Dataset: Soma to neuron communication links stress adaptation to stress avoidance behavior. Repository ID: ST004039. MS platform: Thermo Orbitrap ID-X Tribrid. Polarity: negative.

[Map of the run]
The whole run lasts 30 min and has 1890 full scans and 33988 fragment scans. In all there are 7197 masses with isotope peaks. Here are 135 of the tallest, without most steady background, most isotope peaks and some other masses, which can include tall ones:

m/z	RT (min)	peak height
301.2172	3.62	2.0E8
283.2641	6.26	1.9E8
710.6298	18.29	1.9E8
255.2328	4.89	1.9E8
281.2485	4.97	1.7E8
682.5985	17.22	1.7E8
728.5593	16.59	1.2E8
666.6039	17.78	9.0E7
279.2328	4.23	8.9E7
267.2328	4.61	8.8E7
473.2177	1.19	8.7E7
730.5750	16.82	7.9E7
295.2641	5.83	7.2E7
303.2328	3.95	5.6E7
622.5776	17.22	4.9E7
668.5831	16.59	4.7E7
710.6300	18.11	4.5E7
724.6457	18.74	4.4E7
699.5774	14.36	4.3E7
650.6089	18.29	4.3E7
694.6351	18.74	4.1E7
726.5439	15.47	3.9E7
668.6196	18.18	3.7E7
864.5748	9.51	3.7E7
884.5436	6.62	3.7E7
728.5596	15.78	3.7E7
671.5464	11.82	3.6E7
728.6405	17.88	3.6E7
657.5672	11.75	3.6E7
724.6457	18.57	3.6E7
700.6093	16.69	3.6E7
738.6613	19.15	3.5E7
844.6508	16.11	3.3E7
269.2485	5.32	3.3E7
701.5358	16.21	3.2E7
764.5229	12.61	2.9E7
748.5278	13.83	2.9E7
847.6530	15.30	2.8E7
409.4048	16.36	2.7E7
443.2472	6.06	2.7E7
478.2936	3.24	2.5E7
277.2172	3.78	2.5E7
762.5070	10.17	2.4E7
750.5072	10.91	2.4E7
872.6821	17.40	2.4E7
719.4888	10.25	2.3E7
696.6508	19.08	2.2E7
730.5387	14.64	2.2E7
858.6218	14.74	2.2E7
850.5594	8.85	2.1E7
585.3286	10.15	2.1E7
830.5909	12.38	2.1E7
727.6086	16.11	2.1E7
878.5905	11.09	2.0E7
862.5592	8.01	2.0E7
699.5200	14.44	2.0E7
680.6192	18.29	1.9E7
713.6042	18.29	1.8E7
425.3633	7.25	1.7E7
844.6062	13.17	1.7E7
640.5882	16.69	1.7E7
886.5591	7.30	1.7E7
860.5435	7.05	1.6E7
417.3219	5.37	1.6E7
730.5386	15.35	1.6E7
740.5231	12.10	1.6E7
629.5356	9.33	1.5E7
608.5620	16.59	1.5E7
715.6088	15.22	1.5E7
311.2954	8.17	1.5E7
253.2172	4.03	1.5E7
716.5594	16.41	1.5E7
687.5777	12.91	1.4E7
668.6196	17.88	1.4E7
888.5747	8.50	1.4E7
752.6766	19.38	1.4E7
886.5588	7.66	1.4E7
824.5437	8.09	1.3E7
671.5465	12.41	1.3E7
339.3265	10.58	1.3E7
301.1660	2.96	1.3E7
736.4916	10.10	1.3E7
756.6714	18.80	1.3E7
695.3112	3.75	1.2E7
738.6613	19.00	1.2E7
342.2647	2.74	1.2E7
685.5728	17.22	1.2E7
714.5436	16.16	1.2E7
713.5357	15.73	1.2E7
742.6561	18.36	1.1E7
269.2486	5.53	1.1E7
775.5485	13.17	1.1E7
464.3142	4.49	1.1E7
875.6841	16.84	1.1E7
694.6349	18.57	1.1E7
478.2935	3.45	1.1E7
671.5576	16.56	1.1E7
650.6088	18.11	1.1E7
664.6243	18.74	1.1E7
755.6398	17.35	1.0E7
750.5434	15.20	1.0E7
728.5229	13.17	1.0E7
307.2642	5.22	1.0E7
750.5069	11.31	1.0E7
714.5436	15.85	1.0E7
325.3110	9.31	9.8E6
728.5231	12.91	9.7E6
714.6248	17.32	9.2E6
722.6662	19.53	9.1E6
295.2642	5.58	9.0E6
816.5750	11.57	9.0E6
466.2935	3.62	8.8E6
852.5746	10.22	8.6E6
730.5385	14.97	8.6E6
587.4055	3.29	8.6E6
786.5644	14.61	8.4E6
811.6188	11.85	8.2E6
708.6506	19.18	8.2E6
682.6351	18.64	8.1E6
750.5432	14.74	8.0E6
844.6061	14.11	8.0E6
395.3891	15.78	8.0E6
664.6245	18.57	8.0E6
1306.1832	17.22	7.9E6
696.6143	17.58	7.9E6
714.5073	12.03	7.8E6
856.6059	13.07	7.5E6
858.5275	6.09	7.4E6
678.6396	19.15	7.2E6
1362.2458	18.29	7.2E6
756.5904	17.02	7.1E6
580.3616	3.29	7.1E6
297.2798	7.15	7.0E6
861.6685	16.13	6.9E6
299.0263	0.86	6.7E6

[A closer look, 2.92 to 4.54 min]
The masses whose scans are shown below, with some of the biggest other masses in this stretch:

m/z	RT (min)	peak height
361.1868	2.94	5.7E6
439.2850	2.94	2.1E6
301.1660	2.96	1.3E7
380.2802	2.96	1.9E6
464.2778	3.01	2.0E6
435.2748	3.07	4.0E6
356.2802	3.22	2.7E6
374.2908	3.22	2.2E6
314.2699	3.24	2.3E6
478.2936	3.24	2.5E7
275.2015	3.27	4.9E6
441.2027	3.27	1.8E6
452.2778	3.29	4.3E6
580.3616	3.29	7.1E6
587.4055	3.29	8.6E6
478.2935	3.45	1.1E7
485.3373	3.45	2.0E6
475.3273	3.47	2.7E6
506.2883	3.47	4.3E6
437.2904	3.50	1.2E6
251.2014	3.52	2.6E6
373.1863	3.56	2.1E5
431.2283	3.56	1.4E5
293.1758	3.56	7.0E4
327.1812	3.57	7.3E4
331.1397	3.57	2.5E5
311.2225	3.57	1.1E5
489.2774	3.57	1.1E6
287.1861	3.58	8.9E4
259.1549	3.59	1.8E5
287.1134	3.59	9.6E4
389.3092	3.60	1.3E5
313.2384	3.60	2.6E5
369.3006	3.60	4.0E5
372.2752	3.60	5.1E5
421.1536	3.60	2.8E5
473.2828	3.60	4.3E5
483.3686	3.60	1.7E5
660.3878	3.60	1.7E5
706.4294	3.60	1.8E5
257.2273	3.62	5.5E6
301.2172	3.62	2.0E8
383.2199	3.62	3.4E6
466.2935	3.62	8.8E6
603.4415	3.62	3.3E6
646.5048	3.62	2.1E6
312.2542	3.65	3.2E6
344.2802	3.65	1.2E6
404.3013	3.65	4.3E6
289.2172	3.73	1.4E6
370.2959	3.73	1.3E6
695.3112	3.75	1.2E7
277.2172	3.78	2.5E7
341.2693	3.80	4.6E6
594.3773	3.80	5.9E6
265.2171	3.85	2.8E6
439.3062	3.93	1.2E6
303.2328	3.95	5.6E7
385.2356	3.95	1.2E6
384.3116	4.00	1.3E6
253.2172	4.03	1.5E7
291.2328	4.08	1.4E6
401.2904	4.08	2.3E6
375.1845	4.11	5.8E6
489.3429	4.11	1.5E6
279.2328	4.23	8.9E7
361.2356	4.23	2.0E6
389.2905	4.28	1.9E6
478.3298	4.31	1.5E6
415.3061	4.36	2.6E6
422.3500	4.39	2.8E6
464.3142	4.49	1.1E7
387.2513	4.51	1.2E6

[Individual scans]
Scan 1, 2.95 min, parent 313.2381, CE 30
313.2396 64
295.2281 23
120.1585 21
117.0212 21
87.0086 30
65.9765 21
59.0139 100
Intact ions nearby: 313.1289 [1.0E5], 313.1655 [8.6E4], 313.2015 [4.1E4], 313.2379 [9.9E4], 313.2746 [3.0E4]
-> Composition C18H33O4-; not identified further. (p = 0.99).
Fragment ions: 313.2396 = C18H33O4- (precursor); 295.2281 = C18H31O3-; 87.0086 = C3H3O3-; 59.0139 = C2H3O2-

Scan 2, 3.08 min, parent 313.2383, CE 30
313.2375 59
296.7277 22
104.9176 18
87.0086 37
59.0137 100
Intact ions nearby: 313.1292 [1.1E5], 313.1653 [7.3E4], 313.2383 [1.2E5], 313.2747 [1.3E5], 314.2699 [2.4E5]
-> Composition C18H33O4-; not identified further. (p = 0.94).
Fragment ions: 313.2375 = C18H33O4- (precursor); 87.0086 = C3H3O3-; 59.0137 = C2H3O2-

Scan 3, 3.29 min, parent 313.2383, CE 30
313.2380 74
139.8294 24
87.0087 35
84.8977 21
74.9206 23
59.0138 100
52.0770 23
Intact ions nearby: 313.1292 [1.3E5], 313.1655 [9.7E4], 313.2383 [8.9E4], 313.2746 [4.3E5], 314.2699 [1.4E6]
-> Best ion formula, uncertain: C18H33O4-. (p = 0.75) The spectrum may be mixed.
Fragment ions: 313.2380 = C18H33O4- (precursor); 87.0087 = C3H3O3-; 59.0138 = C2H3O2-

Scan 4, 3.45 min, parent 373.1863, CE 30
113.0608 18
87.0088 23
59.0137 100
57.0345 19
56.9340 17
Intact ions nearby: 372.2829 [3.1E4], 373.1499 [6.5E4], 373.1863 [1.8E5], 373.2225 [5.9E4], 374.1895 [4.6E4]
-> Composition C18H29O8-; not identified further. (p = 0.98).
Fragment ions: 113.0608 = C6H9O2-; 87.0088 = C3H3O3-; 59.0137 = C2H3O2-; 57.0345 = C3H5O-

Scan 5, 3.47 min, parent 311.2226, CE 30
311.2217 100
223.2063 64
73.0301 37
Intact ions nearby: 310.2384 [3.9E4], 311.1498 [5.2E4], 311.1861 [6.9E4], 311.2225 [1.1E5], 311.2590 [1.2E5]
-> Composition C18H31O4-; not identified further. (p = 0.96).
Fragment ions: 311.2217 = C18H31O4- (precursor); 223.2063 = C15H27O-; 73.0301 = C3H5O2-

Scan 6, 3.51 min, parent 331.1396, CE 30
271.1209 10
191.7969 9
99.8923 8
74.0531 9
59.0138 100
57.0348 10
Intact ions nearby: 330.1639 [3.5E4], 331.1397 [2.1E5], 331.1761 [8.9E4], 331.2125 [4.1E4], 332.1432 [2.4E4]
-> Composition C15H23O8-; not identified further. (p = 0.99).
Fragment ions: 59.0138 = C2H3O2-; 57.0348 = C3H5O-

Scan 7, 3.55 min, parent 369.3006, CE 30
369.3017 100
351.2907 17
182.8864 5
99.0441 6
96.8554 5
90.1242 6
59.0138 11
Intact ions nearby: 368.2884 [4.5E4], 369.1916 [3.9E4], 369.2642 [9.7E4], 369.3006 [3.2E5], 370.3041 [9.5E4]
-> Composition C22H41O4-; not identified further. (p = 0.93).
Fragment ions: 369.3017 = C22H41O4- (precursor); 351.2907 = C22H39O3-; 59.0138 = C2H3O2-

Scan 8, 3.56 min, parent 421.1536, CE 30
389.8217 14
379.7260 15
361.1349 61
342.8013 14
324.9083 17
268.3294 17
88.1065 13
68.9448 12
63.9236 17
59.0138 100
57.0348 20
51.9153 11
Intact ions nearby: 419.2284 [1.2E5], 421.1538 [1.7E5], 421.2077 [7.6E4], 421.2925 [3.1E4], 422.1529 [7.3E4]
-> Unknown.

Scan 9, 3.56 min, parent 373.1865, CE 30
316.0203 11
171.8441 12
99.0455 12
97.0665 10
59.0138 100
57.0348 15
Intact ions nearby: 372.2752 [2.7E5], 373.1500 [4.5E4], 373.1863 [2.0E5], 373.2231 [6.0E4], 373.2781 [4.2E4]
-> Composition C18H29O8-; not identified further. (p = 0.98).
Fragment ions: 99.0455 = C5H7O2-; 97.0665 = C6H9O-; 59.0138 = C2H3O2-; 57.0348 = C3H5O-

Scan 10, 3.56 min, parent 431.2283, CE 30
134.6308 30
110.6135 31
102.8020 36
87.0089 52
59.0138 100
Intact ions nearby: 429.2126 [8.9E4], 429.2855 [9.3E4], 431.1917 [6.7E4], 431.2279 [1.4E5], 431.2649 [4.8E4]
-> Best ion formula, uncertain: C21H35O9-. (p = 0.57).
Fragment ions: 87.0089 = C3H3O3-; 59.0138 = C2H3O2-

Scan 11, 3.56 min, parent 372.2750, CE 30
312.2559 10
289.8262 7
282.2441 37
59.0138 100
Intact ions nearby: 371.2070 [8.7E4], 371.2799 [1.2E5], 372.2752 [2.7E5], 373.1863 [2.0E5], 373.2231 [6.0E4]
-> Composition C20H38NO5-; not identified further. (p = 0.96).
Fragment ions: 282.2441 = C17H32NO2-; 59.0138 = C2H3O2-

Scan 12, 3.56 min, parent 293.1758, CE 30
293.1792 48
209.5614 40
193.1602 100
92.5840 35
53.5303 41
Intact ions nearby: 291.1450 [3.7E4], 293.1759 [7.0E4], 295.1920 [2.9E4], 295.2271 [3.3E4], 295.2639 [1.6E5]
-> Composition C17H25O4-; not identified further. This scan alone may not settle the call.

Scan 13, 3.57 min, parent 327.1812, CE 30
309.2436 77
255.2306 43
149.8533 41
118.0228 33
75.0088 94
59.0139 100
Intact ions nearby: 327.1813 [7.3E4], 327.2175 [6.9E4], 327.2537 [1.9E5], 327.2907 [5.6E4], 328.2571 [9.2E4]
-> Best ion formula, uncertain: C17H27O6-. This scan alone may not settle the call. The spectrum may be mixed.

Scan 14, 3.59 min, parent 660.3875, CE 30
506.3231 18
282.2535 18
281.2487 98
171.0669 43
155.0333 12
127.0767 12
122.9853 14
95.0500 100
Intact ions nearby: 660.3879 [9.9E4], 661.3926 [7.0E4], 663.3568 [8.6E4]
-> Best ion formula, uncertain: C33H59NO10P-.
Fragment ions: 281.2487 = C18H33O2-; 171.0669 = C8H11O4-; 127.0767 = C7H11O2-; 122.9853 = C2H4O4P-; 95.0500 = C6H7O-

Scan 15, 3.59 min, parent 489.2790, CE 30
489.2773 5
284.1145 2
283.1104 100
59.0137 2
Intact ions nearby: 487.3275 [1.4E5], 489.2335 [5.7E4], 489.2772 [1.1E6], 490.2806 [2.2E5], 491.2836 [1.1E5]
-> Ion C28H42O5P-, likely [M-H]- of C28H43O5P; structure open. (p = 0.78).
Fragment ions: 489.2773 = C28H42O5P- (precursor); 283.1104 = C14H20O4P-

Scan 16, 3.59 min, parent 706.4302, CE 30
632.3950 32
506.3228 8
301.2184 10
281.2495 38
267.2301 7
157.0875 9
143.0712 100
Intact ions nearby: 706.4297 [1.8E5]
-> Best ion formula, uncertain: C35H65NO11P-.
Fragment ions: 281.2495 = C18H33O2-; 157.0875 = C8H13O3-; 143.0712 = C7H11O3-

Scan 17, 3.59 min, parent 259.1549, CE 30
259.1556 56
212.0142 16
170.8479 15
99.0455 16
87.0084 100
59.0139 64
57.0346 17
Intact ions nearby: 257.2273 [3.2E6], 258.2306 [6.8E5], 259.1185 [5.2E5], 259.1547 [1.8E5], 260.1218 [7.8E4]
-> Composition C13H23O5-; not identified further. (p = 1.00).
Fragment ions: 259.1556 = C13H23O5- (precursor); 99.0455 = C5H7O2-; 87.0084 = C3H3O3-; 59.0139 = C2H3O2-; 57.0346 = C3H5O-

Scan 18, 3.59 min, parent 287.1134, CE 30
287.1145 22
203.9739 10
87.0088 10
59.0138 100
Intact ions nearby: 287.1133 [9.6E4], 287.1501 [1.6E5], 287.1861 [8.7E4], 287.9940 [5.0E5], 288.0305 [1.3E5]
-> Best ion formula, uncertain: C13H19O7-. (p = 0.56) The spectrum may be mixed.
Fragment ions: 287.1145 = C13H19O7- (precursor); 87.0088 = C3H3O3-; 59.0138 = C2H3O2-

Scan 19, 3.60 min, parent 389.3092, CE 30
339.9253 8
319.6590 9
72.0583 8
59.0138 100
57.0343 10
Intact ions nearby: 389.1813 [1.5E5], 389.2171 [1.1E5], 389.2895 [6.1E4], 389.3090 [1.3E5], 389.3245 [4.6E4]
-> Best ion formula, uncertain: C21H42NO5-. The selected precursor is its M+1 isotope peak. (p = 0.83) The spectrum may be mixed.

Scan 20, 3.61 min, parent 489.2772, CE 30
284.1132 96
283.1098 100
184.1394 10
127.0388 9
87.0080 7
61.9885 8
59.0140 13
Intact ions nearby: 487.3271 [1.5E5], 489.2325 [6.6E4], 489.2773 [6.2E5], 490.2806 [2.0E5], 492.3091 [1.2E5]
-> Ion C28H42O5P-, likely [M-H]- of C28H43O5P; structure open. This scan alone may not settle the call. (p = 0.72).
Fragment ions: 283.1098 = C14H20O4P-; 59.0140 = C2H3O2-

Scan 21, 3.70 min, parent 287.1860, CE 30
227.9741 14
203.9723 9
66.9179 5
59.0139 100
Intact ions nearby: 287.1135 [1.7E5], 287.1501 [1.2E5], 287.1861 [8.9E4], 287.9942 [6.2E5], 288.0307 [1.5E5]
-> Best ion formula, uncertain: C15H27O5-. This scan alone may not settle the call. (p = 0.88) The spectrum may be mixed.
Fragment ions: 59.0139 = C2H3O2-

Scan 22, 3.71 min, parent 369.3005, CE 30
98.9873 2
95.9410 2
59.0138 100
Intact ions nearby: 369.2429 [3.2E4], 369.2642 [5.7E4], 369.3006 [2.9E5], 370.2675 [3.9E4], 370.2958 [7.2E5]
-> Ion C22H41O4-, likely [M-H]- of C22H42O4; structure open. (p = 0.70).
Fragment ions: 59.0138 = C2H3O2-

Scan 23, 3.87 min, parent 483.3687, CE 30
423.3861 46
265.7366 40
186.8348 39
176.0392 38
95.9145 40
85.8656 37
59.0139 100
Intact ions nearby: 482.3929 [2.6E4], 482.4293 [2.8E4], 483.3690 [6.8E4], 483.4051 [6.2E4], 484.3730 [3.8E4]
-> Best ion formula, uncertain: C28H51O6-. Another ion of the same compound would help confirm this. The spectrum may be mixed.

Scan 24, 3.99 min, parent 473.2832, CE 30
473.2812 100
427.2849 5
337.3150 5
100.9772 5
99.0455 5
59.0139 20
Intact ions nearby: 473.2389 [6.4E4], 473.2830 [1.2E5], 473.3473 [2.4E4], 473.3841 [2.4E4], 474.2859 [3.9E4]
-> Unassigned.

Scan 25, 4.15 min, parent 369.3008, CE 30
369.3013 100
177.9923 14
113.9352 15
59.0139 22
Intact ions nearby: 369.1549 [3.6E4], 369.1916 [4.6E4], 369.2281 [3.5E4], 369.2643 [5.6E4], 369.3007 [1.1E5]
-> Composition C22H41O4-; not identified further. The spectrum may be mixed.

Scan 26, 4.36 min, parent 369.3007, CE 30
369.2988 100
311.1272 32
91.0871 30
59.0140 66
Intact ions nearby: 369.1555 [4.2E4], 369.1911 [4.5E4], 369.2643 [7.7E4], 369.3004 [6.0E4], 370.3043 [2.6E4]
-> Ion C22H41O4-, likely [M-H]- of C22H42O4; structure open. (p = 0.74) The spectrum may be mixed.
Fragment ions: 369.2988 = C22H41O4- (precursor); 59.0140 = C2H3O2-

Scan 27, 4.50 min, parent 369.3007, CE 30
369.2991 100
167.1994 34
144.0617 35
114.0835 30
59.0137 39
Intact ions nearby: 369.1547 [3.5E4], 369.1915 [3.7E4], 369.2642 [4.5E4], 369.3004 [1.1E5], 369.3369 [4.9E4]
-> Composition C22H41O4-; not identified further. The spectrum may be mixed.

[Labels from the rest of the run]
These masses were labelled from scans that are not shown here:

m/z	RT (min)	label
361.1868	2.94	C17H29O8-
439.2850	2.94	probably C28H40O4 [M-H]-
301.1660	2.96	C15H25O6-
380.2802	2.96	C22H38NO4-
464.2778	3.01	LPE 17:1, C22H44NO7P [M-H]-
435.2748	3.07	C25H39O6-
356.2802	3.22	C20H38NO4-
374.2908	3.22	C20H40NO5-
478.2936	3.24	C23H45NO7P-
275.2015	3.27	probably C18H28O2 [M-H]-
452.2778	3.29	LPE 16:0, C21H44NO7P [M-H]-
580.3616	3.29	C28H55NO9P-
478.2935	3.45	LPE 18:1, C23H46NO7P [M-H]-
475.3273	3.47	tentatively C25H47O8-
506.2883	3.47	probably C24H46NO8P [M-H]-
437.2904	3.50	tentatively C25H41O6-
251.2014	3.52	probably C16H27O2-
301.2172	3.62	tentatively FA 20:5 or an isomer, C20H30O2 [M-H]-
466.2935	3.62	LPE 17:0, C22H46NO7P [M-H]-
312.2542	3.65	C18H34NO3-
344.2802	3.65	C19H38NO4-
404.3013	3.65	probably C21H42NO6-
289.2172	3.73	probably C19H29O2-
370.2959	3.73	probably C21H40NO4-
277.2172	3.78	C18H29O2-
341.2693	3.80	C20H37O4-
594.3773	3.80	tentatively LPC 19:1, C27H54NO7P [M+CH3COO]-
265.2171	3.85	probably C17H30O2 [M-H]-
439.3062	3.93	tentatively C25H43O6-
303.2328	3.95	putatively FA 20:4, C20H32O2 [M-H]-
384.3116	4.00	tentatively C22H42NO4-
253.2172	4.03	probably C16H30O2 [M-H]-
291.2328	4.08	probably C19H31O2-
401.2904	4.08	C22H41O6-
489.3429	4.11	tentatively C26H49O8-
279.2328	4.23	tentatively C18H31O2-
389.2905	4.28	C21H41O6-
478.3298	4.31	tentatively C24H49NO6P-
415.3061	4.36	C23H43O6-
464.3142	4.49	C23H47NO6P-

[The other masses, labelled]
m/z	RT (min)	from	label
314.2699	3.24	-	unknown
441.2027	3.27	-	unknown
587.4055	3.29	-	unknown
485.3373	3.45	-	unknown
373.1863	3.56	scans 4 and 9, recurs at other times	C18H29O8- (perhaps background, or a peak's tail)
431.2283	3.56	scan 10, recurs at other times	tentatively C21H35O9- (perhaps background, or a peak's tail)
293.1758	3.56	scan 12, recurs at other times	probably C17H25O4- (perhaps background, or a peak's tail)
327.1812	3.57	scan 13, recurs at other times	tentatively C17H27O6- (the spectrum may be mixed) (perhaps background, or a peak's tail)
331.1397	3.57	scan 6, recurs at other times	C15H23O8- (perhaps background, or a peak's tail)
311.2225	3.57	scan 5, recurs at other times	C18H31O4- (perhaps background, or a peak's tail)
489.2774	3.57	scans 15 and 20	probably C28H43O5P [M-H]-
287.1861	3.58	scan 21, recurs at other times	tentatively C15H27O5- (the spectrum may be mixed) (perhaps background, or a peak's tail)
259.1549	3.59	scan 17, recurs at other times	C13H23O5- (perhaps background, or a peak's tail)
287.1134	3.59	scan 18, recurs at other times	tentatively C13H19O7- (the spectrum may be mixed) (perhaps background, or a peak's tail)
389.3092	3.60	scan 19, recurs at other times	perhaps an isotope peak of C21H42NO5- (perhaps background, or a peak's tail)
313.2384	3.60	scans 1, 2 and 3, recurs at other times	C18H33O4- (perhaps background, or a peak's tail)
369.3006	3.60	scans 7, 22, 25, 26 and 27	probably C22H42O4 [M-H]-
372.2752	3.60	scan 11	C20H38NO5-
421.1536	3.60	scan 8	unknown
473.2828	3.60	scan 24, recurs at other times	unknown (perhaps background, or a peak's tail)
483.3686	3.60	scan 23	tentatively C28H51O6- (the spectrum may be mixed)
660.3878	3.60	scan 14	tentatively C33H59NO10P-
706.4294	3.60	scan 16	tentatively C35H65NO11P-
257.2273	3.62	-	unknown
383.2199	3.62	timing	probably [M-H+CH3COONa]- of the molecule that gives 301.2172 (tentatively FA 20:5 or an isomer)
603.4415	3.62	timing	probably [2M-H]- of the molecule that gives 301.2172 (tentatively FA 20:5 or an isomer)
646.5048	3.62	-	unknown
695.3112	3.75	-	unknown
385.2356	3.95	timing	probably [M-H+CH3COONa]- of the molecule that gives 303.2328 (putatively FA 20:4)
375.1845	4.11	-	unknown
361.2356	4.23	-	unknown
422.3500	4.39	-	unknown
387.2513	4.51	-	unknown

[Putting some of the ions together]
- At 3.62 min, 3 masses probably come from one molecule, tentatively FA 20:5 or an isomer (C20H30O2): 301.2172 [M-H]-, 383.2199 [M-H+CH3COONa]- and 603.4415 [2M-H]-.
- At 3.95 min, 2 masses probably come from one molecule, putatively FA 20:4 (C20H32O2): 303.2328 [M-H]- and 385.2356 [M-H+CH3COONa]-.